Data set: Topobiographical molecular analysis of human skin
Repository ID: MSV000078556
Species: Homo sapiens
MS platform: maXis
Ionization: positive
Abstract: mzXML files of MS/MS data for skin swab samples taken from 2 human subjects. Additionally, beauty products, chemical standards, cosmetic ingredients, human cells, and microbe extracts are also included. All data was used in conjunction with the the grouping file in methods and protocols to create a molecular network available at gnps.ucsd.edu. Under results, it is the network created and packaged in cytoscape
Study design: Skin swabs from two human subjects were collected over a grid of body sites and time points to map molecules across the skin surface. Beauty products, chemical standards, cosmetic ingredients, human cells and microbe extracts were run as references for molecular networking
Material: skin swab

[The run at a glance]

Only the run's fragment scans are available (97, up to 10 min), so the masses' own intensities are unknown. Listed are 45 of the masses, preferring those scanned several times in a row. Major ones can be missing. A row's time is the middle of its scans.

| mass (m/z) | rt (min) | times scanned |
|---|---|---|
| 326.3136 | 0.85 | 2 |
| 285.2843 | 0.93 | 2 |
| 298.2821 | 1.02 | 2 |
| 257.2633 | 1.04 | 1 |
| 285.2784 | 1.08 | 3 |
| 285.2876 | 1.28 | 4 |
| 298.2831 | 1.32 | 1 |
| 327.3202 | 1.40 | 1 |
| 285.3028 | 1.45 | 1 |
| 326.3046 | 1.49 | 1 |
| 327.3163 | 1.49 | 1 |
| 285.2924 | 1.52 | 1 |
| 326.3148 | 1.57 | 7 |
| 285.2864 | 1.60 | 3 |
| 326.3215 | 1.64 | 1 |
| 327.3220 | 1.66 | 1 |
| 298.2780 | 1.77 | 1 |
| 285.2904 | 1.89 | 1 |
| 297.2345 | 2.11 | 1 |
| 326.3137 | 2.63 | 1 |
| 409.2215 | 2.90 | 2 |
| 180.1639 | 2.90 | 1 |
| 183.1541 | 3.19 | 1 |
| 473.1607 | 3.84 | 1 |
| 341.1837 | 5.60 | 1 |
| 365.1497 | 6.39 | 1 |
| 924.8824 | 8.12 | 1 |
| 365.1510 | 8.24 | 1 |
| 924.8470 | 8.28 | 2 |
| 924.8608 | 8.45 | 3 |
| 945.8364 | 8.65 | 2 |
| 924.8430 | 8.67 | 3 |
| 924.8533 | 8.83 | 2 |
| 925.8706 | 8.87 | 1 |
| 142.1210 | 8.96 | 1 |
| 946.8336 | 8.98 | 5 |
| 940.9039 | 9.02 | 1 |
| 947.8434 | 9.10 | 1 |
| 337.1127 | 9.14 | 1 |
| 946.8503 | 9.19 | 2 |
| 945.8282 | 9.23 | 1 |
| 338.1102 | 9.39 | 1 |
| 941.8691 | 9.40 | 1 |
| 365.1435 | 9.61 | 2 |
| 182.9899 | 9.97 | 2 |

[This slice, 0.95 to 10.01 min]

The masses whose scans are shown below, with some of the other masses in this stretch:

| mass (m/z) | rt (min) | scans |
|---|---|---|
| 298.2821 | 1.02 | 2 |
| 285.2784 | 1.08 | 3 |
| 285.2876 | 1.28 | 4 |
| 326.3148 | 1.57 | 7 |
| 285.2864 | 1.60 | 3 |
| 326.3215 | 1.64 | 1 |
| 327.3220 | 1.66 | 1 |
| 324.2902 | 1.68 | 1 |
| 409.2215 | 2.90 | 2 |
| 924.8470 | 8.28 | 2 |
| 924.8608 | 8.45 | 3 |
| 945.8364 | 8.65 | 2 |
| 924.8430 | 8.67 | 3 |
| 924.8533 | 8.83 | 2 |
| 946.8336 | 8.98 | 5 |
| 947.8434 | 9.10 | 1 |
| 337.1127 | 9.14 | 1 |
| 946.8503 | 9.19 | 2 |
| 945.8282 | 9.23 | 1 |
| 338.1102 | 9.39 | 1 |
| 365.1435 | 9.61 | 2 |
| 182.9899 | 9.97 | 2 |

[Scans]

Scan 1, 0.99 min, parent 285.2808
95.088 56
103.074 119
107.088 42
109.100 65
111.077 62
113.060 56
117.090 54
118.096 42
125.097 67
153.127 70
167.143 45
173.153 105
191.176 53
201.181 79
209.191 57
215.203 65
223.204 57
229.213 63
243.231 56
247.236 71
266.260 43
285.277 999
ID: Ion formula probably C18H37O2+. A better scan would help confirm this.

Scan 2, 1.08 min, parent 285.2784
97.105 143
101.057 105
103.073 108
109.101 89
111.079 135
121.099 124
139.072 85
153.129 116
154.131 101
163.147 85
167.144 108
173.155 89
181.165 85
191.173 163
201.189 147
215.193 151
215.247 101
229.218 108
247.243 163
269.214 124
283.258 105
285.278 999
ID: Ion formula probably C18H37O2+.

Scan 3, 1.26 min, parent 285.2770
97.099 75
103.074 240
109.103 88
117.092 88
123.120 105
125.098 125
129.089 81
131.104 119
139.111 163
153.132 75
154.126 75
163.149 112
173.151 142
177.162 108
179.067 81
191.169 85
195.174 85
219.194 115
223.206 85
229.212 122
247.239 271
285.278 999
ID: Ion formula probably C18H37O2+.

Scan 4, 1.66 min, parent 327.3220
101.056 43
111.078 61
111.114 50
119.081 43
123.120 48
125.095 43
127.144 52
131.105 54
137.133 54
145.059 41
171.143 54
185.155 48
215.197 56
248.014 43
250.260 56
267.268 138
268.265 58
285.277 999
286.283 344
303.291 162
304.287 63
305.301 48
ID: Ion formula probably C21H43O2+. A better scan would help confirm this. Confidence 0.58.
Peak formulas, by exact mass: 285.277 C18H37O2+; 267.268 C18H35O+; 215.197 C13H27O2+; 137.133 C10H17+; 131.105 C7H15O2+; 125.095 C8H13O+

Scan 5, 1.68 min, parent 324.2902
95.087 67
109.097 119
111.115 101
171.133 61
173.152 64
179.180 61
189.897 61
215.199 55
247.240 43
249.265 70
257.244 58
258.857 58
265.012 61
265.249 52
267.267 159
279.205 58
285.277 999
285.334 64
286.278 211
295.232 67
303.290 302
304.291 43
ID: Ion formula probably C20H38NO2+. Confidence 0.61.
Peak formulas, by exact mass: 285.277 C18H37O2+; 267.267 C18H35O+; 265.249 C18H33O+; 257.244 C16H33O2+; 247.240 C18H31+; 215.199 C13H27O2+; 179.180 C13H23+; 173.152 C10H21O2+; 111.115 C8H15+; 95.087 C7H11+

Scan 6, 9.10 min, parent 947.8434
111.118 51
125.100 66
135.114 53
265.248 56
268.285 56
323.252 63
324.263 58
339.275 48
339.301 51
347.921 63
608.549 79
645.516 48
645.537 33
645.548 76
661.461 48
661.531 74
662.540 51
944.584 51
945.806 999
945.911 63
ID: Ion formula probably C63H111O5+. Some main peaks are unassigned, so the spectrum may be mixed.

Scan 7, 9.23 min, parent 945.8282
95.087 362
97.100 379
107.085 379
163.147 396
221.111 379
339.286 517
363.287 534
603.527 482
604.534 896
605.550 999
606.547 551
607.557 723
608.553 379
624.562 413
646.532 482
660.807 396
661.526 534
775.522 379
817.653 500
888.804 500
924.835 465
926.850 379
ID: C63H109O5+; most likely C63H110O6 as [M+H-H2O]+. No structure assigned. Confidence 0.75.
Peak formulas, by exact mass: 607.557 C39H75O4+; 605.550 C39H73O4+; 603.527 C39H71O4+; 363.287 C23H39O3+; 339.286 C21H39O3+; 163.147 C12H19+; 107.085 C8H11+; 97.100 C7H13+; 95.087 C7H11+

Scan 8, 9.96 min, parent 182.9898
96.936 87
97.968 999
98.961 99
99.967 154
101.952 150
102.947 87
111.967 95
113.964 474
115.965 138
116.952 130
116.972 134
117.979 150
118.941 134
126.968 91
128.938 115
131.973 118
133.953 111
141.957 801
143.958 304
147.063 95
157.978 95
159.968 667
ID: Likely inorganic or metal-containing ion. Confidence 0.80.

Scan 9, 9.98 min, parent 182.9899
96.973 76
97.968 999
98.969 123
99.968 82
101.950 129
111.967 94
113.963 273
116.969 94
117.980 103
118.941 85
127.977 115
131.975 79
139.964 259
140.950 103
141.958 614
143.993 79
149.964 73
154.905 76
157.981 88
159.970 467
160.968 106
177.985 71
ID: Likely inorganic or metal-containing ion. Confidence 0.80.

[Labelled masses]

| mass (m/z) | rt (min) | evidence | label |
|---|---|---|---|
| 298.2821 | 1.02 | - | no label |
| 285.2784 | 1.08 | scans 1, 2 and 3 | tentatively C18H37O2+ |
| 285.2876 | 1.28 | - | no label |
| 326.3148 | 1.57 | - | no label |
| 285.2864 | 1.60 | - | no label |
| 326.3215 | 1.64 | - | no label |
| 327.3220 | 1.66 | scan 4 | tentatively C21H43O2+ |
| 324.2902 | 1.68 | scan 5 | tentatively C20H38NO2+ |
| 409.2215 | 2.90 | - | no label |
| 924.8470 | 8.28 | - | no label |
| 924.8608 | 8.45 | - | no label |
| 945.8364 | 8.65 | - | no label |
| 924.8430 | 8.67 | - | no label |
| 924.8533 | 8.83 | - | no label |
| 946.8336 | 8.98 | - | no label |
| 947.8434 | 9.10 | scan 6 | tentatively C63H111O5+ (the spectrum may be mixed) |
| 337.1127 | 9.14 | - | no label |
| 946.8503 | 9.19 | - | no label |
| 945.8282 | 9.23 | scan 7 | probably C63H110O6 [M+H-H2O]+ |
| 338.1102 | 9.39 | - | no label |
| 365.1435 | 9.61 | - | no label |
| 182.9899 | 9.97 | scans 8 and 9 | probably an inorganic or metal-containing ion |